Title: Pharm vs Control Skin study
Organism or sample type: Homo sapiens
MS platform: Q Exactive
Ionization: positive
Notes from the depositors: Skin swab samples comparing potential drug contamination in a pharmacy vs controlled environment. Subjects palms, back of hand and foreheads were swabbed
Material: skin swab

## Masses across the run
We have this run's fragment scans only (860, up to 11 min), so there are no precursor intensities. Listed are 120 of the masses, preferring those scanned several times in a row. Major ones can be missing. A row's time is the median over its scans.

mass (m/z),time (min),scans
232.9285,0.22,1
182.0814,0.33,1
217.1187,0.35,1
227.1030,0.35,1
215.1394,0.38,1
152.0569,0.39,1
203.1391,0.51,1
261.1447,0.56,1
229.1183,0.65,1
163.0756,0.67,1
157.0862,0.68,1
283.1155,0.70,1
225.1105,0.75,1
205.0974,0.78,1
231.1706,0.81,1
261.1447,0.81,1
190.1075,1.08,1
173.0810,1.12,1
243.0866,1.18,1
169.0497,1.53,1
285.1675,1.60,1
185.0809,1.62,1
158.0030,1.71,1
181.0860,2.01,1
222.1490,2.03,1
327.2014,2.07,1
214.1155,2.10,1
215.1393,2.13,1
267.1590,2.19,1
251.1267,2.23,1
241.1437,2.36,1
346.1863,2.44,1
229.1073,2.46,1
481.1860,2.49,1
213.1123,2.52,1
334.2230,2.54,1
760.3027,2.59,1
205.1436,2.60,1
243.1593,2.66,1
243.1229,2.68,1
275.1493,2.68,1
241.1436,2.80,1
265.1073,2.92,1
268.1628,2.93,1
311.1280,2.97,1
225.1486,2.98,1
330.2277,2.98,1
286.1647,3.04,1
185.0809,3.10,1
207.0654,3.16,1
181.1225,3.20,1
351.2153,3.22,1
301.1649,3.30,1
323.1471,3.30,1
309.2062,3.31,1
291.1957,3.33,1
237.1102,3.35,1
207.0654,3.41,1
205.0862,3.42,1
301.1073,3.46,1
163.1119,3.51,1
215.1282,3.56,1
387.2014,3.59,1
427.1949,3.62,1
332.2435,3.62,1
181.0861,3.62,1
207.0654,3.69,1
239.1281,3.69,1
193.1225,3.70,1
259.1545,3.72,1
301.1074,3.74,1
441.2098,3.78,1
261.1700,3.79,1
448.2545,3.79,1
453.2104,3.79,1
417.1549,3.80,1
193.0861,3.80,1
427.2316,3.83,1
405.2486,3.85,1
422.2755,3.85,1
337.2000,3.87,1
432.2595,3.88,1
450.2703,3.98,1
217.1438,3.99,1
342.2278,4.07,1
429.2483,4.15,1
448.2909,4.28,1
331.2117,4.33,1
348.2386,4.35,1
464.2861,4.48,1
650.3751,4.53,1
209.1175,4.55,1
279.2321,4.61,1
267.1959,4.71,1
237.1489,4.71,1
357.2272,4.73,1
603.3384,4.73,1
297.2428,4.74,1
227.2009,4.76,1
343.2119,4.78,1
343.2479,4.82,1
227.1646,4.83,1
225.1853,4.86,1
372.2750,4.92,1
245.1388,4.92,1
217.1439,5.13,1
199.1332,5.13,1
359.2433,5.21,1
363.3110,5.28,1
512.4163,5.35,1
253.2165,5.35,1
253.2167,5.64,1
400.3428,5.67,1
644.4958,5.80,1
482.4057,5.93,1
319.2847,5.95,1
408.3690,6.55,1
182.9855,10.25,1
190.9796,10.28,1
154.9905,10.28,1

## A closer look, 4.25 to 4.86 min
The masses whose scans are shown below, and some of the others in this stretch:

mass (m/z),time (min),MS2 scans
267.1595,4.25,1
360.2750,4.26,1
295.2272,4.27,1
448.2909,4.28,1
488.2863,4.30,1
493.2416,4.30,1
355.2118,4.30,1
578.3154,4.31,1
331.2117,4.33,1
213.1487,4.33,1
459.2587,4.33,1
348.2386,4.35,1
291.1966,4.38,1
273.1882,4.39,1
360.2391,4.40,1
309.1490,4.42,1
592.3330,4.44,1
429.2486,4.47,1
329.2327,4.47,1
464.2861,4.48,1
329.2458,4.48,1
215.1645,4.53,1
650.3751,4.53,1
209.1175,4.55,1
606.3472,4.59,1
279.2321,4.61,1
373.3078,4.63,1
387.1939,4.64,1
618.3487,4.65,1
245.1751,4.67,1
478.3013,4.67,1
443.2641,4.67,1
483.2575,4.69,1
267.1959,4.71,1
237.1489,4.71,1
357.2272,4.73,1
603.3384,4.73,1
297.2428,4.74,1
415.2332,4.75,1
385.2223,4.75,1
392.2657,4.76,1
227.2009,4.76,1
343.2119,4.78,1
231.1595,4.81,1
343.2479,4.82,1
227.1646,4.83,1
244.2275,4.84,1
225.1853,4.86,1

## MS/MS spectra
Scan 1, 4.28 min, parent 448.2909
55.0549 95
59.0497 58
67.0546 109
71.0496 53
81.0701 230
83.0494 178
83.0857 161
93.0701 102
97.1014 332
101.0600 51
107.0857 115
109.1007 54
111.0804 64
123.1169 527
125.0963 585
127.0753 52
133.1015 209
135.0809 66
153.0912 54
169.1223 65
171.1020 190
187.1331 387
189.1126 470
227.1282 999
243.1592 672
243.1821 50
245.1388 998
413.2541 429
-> Best ion formula, uncertain: C22H42NO8+.
Assigned peaks:
- 413.2541: C22H37O7+ (loss of H2O + NH3)
- 245.1388: C12H21O5+
- 243.1592: C13H23O4+
- 227.1282: C12H19O4+
- 189.1126: C9H17O4+
- 187.1331: C10H19O3+
- 171.1020: C9H15O3+
- 169.1223: C10H17O2+
- 153.0912: C9H13O2+
- 135.0809: C9H11O+
- 133.1015: C10H13+
- 127.0753: C7H11O2+
- 125.0963: C8H13O+
- 123.1169: C9H15+
- 111.0804: C7H11O+
- 109.1007: C8H13+
- 107.0857: C8H11+
- 101.0600: C5H9O2+
- 97.1014: C7H13+
- 93.0701: C7H9+
- 83.0857: C6H11+
- 83.0494: C5H7O+
- 81.0701: C6H9+
- 71.0496: C4H7O+
- 67.0546: C5H7+
- 59.0497: C3H7O+
- 55.0549: C4H7+

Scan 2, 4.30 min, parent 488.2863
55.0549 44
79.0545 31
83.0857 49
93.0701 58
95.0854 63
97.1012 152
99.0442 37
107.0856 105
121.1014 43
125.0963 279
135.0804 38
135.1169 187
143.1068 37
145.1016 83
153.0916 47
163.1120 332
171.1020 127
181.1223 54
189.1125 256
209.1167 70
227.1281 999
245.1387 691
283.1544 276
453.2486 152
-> Best ion formula, uncertain: C24H42NO9+. Another ion of the same compound would help confirm this. (p = 0.71).
Assigned peaks:
- 453.2486: C24H37O8+ (loss of H2O + NH3)
- 283.1544: C15H23O5+
- 245.1387: C12H21O5+
- 227.1281: C12H19O4+
- 209.1167: C12H17O3+
- 189.1125: C9H17O4+
- 181.1223: C11H17O2+
- 171.1020: C9H15O3+
- 163.1120: C11H15O+
- 153.0916: C9H13O2+
- 145.1016: C11H13+
- 135.1169: C10H15+
- 125.0963: C8H13O+
- 121.1014: C9H13+
- 107.0856: C8H11+
- 97.1012: C7H13+
- 95.0854: C7H11+
- 93.0701: C7H9+
- 83.0857: C6H11+
- 55.0549: C4H7+

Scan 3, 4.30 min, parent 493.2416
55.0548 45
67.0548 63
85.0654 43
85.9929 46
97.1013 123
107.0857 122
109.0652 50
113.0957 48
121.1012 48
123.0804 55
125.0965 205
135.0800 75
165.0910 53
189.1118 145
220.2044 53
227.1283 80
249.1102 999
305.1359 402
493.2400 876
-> Best ion formula, uncertain: C24H38NaO9+. (p = 0.72).
Assigned peaks:
- 493.2400: precursor
- 305.1359: C15H22NaO5+ (loss of C9H16O4)
- 249.1102: C12H18NaO4+
- 227.1283: C12H19O4+
- 189.1118: C9H17O4+
- 165.0910: C10H13O2+
- 135.0800: C9H11O+
- 125.0965: C8H13O+
- 121.1012: C9H13+
- 113.0957: C7H13O+
- 109.0652: C7H9O+
- 107.0857: C8H11+
- 97.1013: C7H13+
- 85.0654: C5H9O+
- 67.0548: C5H7+
- 55.0548: C4H7+

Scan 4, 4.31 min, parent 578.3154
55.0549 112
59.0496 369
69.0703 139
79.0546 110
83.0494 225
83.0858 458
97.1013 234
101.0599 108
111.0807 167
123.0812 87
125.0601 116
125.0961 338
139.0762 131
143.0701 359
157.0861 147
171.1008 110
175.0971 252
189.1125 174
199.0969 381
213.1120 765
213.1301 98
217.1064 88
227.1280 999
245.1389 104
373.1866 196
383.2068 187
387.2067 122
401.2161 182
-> Best ion formula, uncertain: C27H48NO12+.
Assigned peaks:
- 383.2068: C20H31O7+ (loss of C7H17NO5)
- 373.1866: C18H29O8+
- 245.1389: C12H21O5+
- 227.1280: C12H19O4+
- 217.1064: C10H17O5+
- 213.1120: C11H17O4+
- 199.0969: C10H15O4+
- 189.1125: C9H17O4+
- 175.0971: C8H15O4+
- 157.0861: C8H13O3+
- 143.0701: C7H11O3+
- 139.0762: C8H11O2+
- 125.0961: C8H13O+
- 125.0601: C7H9O2+
- 111.0807: C7H11O+
- 101.0599: C5H9O2+
- 97.1013: C7H13+
- 83.0858: C6H11+
- 83.0494: C5H7O+
- 79.0546: C6H7+
- 69.0703: C5H9+
- 59.0496: C3H7O+
- 55.0549: C4H7+

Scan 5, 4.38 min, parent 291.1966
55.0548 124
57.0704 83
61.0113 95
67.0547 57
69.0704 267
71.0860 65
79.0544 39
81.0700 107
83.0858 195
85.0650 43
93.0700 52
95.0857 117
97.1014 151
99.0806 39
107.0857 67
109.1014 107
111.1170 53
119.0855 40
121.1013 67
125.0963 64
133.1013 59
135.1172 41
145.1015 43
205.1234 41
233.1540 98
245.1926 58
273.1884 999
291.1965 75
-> Best ion formula, uncertain: C18H27O3+. (p = 0.85).
Assigned peaks:
- 291.1965: precursor
- 233.1540: C15H21O2+ (loss of C3H6O)
- 205.1234: C13H17O2+ (loss of C5H10O)
- 145.1015: C11H13+ (loss of C7H14O3)
- 135.1172: C10H15+ (loss of C8H12O3)
- 133.1013: C10H13+ (loss of C8H14O3)
- 125.0963: C8H13O+ (loss of C10H14O2)
- 121.1013: C9H13+ (loss of C9H14O3)
- 111.1170: C8H15+ (loss of C10H12O3)
- 109.1014: C8H13+ (loss of C10H14O3)
- 107.0857: C8H11+ (loss of C10H16O3)
- 97.1014: C7H13+ (loss of C11H14O3)
- 95.0857: C7H11+ (loss of C11H16O3)
- 93.0700: C7H9+ (loss of C11H18O3)
- 85.0650: C5H9O+
- 83.0858: C6H11+
- 81.0700: C6H9+
- 71.0860: C5H11+
- 69.0704: C5H9+
- 67.0547: C5H7+
- 57.0704: C4H9+
- 55.0548: C4H7+

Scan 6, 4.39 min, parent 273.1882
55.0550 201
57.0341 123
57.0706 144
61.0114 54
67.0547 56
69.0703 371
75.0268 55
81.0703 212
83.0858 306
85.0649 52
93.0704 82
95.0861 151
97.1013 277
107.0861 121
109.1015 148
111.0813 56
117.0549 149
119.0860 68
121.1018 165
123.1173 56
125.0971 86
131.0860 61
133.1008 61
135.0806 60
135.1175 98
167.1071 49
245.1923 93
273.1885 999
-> Tentative formulas, best first: C15H29O2S+, score 0.41. Neutral losses: CO to 245.1923. Small ions: 123.1173 C9H15+, 109.1015 C8H13+, 97.1013 C7H13+, 95.0861 C7H11+, 85.0649 C5H9O+, 83.0858 C6H11+, 81.0703 C6H9+, 69.0703 C5H9+, 67.0547 C5H7+.

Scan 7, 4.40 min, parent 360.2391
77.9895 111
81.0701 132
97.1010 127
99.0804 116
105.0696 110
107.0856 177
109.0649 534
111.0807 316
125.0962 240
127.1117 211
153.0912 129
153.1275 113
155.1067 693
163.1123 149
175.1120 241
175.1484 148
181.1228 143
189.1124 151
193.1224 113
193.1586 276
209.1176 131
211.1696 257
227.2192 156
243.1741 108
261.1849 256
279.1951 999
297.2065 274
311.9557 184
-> Tentative formulas, best first: C18H34NO6+, score 0.53. Assuming C18H34NO6+: assigned ions: 297.2065 C17H29O4+, 279.1951 C17H27O3+, 261.1849 C17H25O2+, 243.1741 C17H23O+, 211.1696 C13H23O2+, 193.1586 C13H21O+, 193.1224 C12H17O2+, 189.1124 C9H17O4+, 181.1228 C11H17O2+, 175.1484 C13H19+, 175.1120 C12H15O+, 163.1123 C11H15O+, 155.1067 C9H15O2+, 153.1275 C10H17O+, 153.0912 C9H13O2+, 127.1117 C8H15O+, 125.0962 C8H13O+, 111.0807 C7H11O+, 109.0649 C7H9O+, 107.0856 C8H11+, 105.0696 C8H9+, 99.0804 C6H11O+, 97.1010 C7H13+, 81.0701 C6H9+.

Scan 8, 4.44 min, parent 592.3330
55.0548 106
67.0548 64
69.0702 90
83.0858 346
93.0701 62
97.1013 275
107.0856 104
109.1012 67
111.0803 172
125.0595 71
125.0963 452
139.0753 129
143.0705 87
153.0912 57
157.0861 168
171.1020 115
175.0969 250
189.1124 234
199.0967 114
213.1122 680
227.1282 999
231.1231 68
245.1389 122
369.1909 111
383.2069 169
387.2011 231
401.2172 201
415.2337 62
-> Best ion formula, uncertain: C28H50NO12+.
Assigned peaks:
- 415.2337: C21H35O8+ (loss of C7H15NO4)
- 401.2172: C20H33O8+ (loss of C8H17NO4)
- 387.2011: C19H31O8+
- 383.2069: C20H31O7+
- 369.1909: C19H29O7+
- 245.1389: C12H21O5+
- 231.1231: C11H19O5+
- 227.1282: C12H19O4+
- 213.1122: C11H17O4+
- 199.0967: C10H15O4+
- 189.1124: C9H17O4+
- 175.0969: C8H15O4+
- 171.1020: C9H15O3+
- 157.0861: C8H13O3+
- 153.0912: C9H13O2+
- 143.0705: C7H11O3+
- 139.0753: C8H11O2+
- 125.0963: C8H13O+
- 125.0595: C7H9O2+
- 111.0803: C7H11O+
- 109.1012: C8H13+
- 107.0856: C8H11+
- 97.1013: C7H13+
- 93.0701: C7H9+
- 83.0858: C6H11+
- 69.0702: C5H9+
- 67.0548: C5H7+
- 55.0548: C4H7+

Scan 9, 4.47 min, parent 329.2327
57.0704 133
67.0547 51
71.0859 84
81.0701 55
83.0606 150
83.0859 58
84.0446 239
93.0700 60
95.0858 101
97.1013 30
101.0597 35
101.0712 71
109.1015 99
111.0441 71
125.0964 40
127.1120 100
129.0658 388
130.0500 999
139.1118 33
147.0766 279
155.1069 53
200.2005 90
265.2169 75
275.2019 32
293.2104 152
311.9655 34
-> Ion formula C18H33O5+; adduct and structure open. A better scan would help confirm this. Much of the strong signal is not assigned to this ion.

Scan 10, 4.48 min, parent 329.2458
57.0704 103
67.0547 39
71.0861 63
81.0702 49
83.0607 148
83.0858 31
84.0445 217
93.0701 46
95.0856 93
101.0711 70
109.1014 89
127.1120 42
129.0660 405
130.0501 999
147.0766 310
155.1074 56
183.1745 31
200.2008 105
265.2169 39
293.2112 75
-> Small ions: 155.1074 C9H15O2+, 129.0660 C5H9N2O2+, 109.1014 C8H13+, 101.0711 C4H9N2O+, 95.0856 C7H11+, 84.0445 C4H6NO+, 83.0607 C4H7N2+, 71.0861 C5H11+, 57.0704 C4H9+. Often a marker: 84.0445 (glutamate or glutamine fragment); isomers are possible.

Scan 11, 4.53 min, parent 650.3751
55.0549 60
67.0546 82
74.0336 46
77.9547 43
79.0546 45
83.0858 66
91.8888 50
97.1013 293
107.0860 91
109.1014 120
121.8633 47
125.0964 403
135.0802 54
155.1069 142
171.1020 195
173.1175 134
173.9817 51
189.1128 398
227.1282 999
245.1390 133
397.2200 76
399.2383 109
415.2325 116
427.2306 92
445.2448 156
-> Best ion formula, uncertain: C31H56NO13+.
Assigned peaks:
- 445.2448: C22H37O9+
- 415.2325: C21H35O8+
- 399.2383: C21H35O7+
- 245.1390: C12H21O5+
- 227.1282: C12H19O4+
- 189.1128: C9H17O4+
- 173.1175: C9H17O3+
- 171.1020: C9H15O3+
- 155.1069: C9H15O2+
- 135.0802: C9H11O+
- 125.0964: C8H13O+
- 109.1014: C8H13+
- 107.0860: C8H11+
- 97.1013: C7H13+
- 83.0858: C6H11+
- 79.0546: C6H7+
- 67.0546: C5H7+
- 55.0549: C4H7+

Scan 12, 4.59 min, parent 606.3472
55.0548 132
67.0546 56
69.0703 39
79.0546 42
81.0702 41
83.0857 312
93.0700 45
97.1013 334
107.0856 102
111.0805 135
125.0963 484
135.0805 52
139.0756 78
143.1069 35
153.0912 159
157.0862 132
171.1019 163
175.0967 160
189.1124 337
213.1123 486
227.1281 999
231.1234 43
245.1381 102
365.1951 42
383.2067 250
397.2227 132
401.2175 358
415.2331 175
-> Best ion formula, uncertain: C29H52NO12+.
Assigned peaks:
- 415.2331: C21H35O8+ (loss of C8H17NO4)
- 401.2175: C20H33O8+
- 397.2227: C21H33O7+
- 383.2067: C20H31O7+
- 245.1381: C12H21O5+
- 231.1234: C11H19O5+
- 227.1281: C12H19O4+
- 213.1123: C11H17O4+
- 189.1124: C9H17O4+
- 175.0967: C8H15O4+
- 171.1019: C9H15O3+
- 157.0862: C8H13O3+
- 153.0912: C9H13O2+
- 139.0756: C8H11O2+
- 135.0805: C9H11O+
- 125.0963: C8H13O+
- 111.0805: C7H11O+
- 107.0856: C8H11+
- 97.1013: C7H13+
- 93.0700: C7H9+
- 83.0857: C6H11+
- 81.0702: C6H9+
- 79.0546: C6H7+
- 67.0546: C5H7+
- 55.0548: C4H7+

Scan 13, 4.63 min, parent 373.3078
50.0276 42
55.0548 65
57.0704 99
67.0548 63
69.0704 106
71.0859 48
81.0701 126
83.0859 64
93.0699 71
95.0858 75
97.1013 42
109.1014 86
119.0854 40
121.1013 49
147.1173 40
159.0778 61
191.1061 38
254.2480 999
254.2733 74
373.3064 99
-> Small ions: 109.1014 C8H13+, 95.0858 C7H11+, 93.0699 C7H9+, 83.0859 C6H11+, 81.0701 C6H9+, 69.0704 C5H9+, 67.0548 C5H7+, 57.0704 C4H9+.

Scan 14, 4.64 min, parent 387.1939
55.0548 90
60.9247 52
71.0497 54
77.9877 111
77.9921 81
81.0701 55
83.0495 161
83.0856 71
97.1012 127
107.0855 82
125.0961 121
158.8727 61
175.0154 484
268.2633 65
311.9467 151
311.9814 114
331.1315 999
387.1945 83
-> Tentative formulas, best first: C19H32O6P+, score 0.25. Neutral losses: C4H8 to 331.1315. Small ions: 125.0961 C8H13O+, 107.0855 C8H11+, 97.1012 C7H13+, 83.0856 C6H11+, 83.0495 C5H7O+, 81.0701 C6H9+, 71.0497 C4H7O+, 55.0548 C4H7+.

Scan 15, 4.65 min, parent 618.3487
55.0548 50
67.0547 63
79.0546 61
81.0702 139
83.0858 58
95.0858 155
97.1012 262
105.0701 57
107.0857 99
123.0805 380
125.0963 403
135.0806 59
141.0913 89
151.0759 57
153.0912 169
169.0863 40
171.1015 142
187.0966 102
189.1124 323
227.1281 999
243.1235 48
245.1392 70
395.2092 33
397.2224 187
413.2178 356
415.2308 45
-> Best ion formula, uncertain: C30H52NO12+. Another ion of the same compound would help confirm this. (p = 0.88).
Assigned peaks:
- 413.2178: C21H33O8+
- 397.2224: C21H33O7+
- 245.1392: C12H21O5+
- 243.1235: C12H19O5+
- 227.1281: C12H19O4+
- 189.1124: C9H17O4+
- 187.0966: C9H15O4+
- 171.1015: C9H15O3+
- 153.0912: C9H13O2+
- 151.0759: C9H11O2+
- 141.0913: C8H13O2+
- 135.0806: C9H11O+
- 125.0963: C8H13O+
- 107.0857: C8H11+
- 105.0701: C8H9+
- 97.1012: C7H13+
- 95.0858: C7H11+
- 83.0858: C6H11+
- 81.0702: C6H9+
- 79.0546: C6H7+
- 67.0547: C5H7+
- 55.0548: C4H7+

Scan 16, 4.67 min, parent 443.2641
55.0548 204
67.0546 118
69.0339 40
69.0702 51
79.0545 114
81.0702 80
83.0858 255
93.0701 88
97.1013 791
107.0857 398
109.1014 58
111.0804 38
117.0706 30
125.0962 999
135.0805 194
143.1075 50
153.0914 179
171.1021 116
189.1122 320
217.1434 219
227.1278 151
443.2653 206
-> Best ion formula, uncertain: C23H39O8+. (p = 0.78).
Assigned peaks:
- 443.2653: precursor
- 227.1278: C12H19O4+
- 217.1434: C11H21O4+
- 189.1122: C9H17O4+
- 171.1021: C9H15O3+
- 153.0914: C9H13O2+
- 143.1075: C8H15O2+
- 135.0805: C9H11O+
- 125.0962: C8H13O+
- 109.1014: C8H13+
- 107.0857: C8H11+
- 97.1013: C7H13+
- 93.0701: C7H9+
- 83.0858: C6H11+
- 81.0702: C6H9+
- 79.0545: C6H7+
- 69.0702: C5H9+
- 69.0339: C4H5O+
- 67.0546: C5H7+
- 55.0548: C4H7+

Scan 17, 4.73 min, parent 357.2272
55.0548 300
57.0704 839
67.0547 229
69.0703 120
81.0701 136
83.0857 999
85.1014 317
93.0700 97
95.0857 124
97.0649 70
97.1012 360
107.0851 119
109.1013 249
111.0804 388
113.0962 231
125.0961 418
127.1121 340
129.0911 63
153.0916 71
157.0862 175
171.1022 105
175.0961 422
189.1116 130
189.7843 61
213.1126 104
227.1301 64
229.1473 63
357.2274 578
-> Small ions: 171.1022 C9H15O3+, 157.0862 C8H13O3+, 153.0916 C9H13O2+, 129.0911 C7H13O2+, 127.1121 C8H15O+, 125.0961 C8H13O+, 113.0962 C7H13O+, 111.0804 C7H11O+, 109.1013 C8H13+, 97.1012 C7H13+, 97.0649 C6H9O+, 95.0857 C7H11+, 93.0700 C7H9+, 85.1014 C6H13+, 83.0857 C6H11+, 81.0701 C6H9+, 69.0703 C5H9+, 67.0547 C5H7+, 57.0704 C4H9+.

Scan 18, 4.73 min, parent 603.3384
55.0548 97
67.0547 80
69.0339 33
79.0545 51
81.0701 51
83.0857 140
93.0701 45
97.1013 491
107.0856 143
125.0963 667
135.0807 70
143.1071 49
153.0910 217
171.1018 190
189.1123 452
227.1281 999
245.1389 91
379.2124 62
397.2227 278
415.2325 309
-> Best ion formula, uncertain: C30H51O12+.
Assigned peaks:
- 415.2325: C21H35O8+ (loss of C9H16O4)
- 397.2227: C21H33O7+
- 379.2124: C21H31O6+
- 245.1389: C12H21O5+
- 227.1281: C12H19O4+
- 189.1123: C9H17O4+
- 171.1018: C9H15O3+
- 153.0910: C9H13O2+
- 143.1071: C8H15O2+
- 135.0807: C9H11O+
- 125.0963: C8H13O+
- 107.0856: C8H11+
- 97.1013: C7H13+
- 93.0701: C7H9+
- 83.0857: C6H11+
- 81.0701: C6H9+
- 79.0545: C6H7+
- 67.0547: C5H7+
- 55.0548: C4H7+

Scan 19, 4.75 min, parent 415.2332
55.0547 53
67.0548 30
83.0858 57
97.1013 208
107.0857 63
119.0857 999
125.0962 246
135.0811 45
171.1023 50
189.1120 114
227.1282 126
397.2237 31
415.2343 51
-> Ion formula C21H35O8+; adduct and structure open. A better scan would help confirm this. (p = 0.92).
Assigned peaks:
- 415.2343: precursor
- 227.1282: C12H19O4+ (loss of C9H16O4)
- 189.1120: C9H17O4+
- 171.1023: C9H15O3+
- 135.0811: C9H11O+
- 125.0962: C8H13O+
- 119.0857: C9H11+
- 107.0857: C8H11+
- 97.1013: C7H13+
- 83.0858: C6H11+
- 55.0547: C4H7+

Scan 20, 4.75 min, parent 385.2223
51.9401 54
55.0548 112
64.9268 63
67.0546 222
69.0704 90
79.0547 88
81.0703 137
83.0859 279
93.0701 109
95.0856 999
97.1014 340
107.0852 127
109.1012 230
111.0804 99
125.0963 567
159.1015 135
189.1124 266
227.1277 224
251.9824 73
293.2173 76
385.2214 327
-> Tentative formulas, best first: C20H33O7+, score 0.85. Assuming C20H33O7+: assigned ions: 227.1277 C12H19O4+, 189.1124 C9H17O4+, 159.1015 C8H15O3+, 125.0963 C8H13O+, 111.0804 C7H11O+, 109.1012 C8H13+, 107.0852 C8H11+, 97.1014 C7H13+, 95.0856 C7H11+, 93.0701 C7H9+, 83.0859 C6H11+, 81.0703 C6H9+, 79.0547 C6H7+, 69.0704 C5H9+, 67.0546 C5H7+, 55.0548 C4H7+.

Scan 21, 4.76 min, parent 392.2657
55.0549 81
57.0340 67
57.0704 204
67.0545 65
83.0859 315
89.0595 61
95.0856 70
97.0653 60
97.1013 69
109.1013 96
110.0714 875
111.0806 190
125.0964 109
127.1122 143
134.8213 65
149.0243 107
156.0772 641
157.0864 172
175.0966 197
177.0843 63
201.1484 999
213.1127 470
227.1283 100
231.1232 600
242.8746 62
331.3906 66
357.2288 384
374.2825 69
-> Best ion formula, uncertain: C19H38NO7+.
Assigned peaks:
- 231.1232: C11H19O5+ (loss of C8H19NO2)
- 213.1127: C11H17O4+
- 201.1484: C11H21O3+ (loss of C8H17NO4)
- 175.0966: C8H15O4+
- 157.0864: C8H13O3+
- 149.0243: C8H5O3+
- 127.1122: C8H15O+
- 125.0964: C8H13O+
- 111.0806: C7H11O+
- 109.1013: C8H13+
- 97.1013: C7H13+
- 97.0653: C6H9O+
- 95.0856: C7H11+
- 89.0595: C4H9O2+
- 83.0859: C6H11+
- 67.0545: C5H7+
- 57.0704: C4H9+
- 57.0340: C3H5O+
- 55.0549: C4H7+

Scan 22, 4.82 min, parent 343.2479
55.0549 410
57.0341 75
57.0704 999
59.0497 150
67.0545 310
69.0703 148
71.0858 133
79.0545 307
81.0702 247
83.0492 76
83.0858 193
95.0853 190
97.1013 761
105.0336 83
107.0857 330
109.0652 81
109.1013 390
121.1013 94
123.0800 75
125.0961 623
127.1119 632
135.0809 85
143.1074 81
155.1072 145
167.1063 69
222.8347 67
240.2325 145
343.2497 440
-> Best ion formula, uncertain: C19H35O5+.
Assigned peaks:
- 343.2497: precursor
- 167.1063: C10H15O2+ (loss of C9H20O3)
- 155.1072: C9H15O2+ (loss of C10H20O3)
- 143.1074: C8H15O2+
- 135.0809: C9H11O+
- 127.1119: C8H15O+
- 125.0961: C8H13O+
- 121.1013: C9H13+
- 109.1013: C8H13+
- 109.0652: C7H9O+
- 107.0857: C8H11+
- 105.0336: C7H5O+
- 97.1013: C7H13+
- 95.0853: C7H11+
- 83.0858: C6H11+
- 83.0492: C5H7O+
- 81.0702: C6H9+
- 79.0545: C6H7+
- 71.0858: C5H11+
- 69.0703: C5H9+
- 67.0545: C5H7+
- 59.0497: C3H7O+
- 57.0704: C4H9+
- 57.0341: C3H5O+
- 55.0549: C4H7+

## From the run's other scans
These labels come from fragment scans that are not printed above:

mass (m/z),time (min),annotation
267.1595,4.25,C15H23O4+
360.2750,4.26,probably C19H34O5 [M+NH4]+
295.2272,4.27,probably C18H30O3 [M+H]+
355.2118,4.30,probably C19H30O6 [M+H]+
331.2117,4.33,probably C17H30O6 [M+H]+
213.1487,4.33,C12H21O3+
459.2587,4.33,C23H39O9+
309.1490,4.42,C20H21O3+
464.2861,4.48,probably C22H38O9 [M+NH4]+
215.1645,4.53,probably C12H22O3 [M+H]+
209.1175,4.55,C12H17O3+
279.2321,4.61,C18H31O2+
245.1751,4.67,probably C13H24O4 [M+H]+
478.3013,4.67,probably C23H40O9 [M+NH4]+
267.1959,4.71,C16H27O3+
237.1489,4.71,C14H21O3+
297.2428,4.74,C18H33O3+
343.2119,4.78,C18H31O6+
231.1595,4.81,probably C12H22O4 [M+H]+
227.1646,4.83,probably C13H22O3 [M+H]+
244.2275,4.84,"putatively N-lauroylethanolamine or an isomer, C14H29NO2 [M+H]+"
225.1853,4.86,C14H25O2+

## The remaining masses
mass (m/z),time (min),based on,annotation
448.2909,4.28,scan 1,tentatively C22H42NO8+
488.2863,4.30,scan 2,tentatively C24H42NO9+
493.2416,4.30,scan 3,tentatively C24H38NaO9+
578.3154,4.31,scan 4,tentatively C27H48NO12+
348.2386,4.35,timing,probably [M+NH4]+ of the molecule that gives 331.2117 (C17H30O6)
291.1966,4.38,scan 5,tentatively C18H27O3+
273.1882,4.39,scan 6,unknown
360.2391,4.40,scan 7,unknown
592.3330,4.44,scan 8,tentatively C28H50NO12+
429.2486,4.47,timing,probably [M+H-H2O]+ of the molecule that gives 464.2861 (C22H38O9)
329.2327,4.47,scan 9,probably C18H33O5+ (the spectrum may be mixed)
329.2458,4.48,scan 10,unknown
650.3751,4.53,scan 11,tentatively C31H56NO13+
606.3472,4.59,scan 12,tentatively C29H52NO12+
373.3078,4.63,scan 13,unknown
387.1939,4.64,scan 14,unknown
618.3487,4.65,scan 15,tentatively C30H52NO12+
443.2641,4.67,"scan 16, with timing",probably [M+H-H2O]+ of the molecule that gives 478.3013 (C23H40O9)
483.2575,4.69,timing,probably [M+Na]+ of the molecule that gives 478.3013 (C23H40O9)
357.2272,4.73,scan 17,unknown
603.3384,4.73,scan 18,tentatively C30H51O12+
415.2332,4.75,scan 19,probably C21H35O8+
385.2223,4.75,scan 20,unknown
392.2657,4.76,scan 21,tentatively C19H38NO7+
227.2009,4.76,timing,probably [M+H-NH3]+ of the molecule that gives 244.2275 (putatively N-lauroylethanolamine or an isomer)
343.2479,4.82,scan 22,tentatively C19H35O5+

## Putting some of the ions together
- At 4.33 min, 2 masses probably come from one molecule, C17H30O6: 331.2117 [M+H]+ and 348.2386 [M+NH4]+.
- At 4.48 min, 2 masses probably come from one molecule, C22H38O9: 464.2861 [M+NH4]+ and 429.2486 [M+H-H2O]+.
- At 4.67 min, 3 masses probably come from one molecule, C23H40O9: 478.3013 [M+NH4]+, 483.2575 [M+Na]+ and 443.2641 [M+H-H2O]+.
- At 4.84 min, 2 masses probably come from one molecule, putatively N-lauroylethanolamine or an isomer (C14H29NO2): 244.2275 [M+H]+ and 227.2009 [M+H-NH3]+.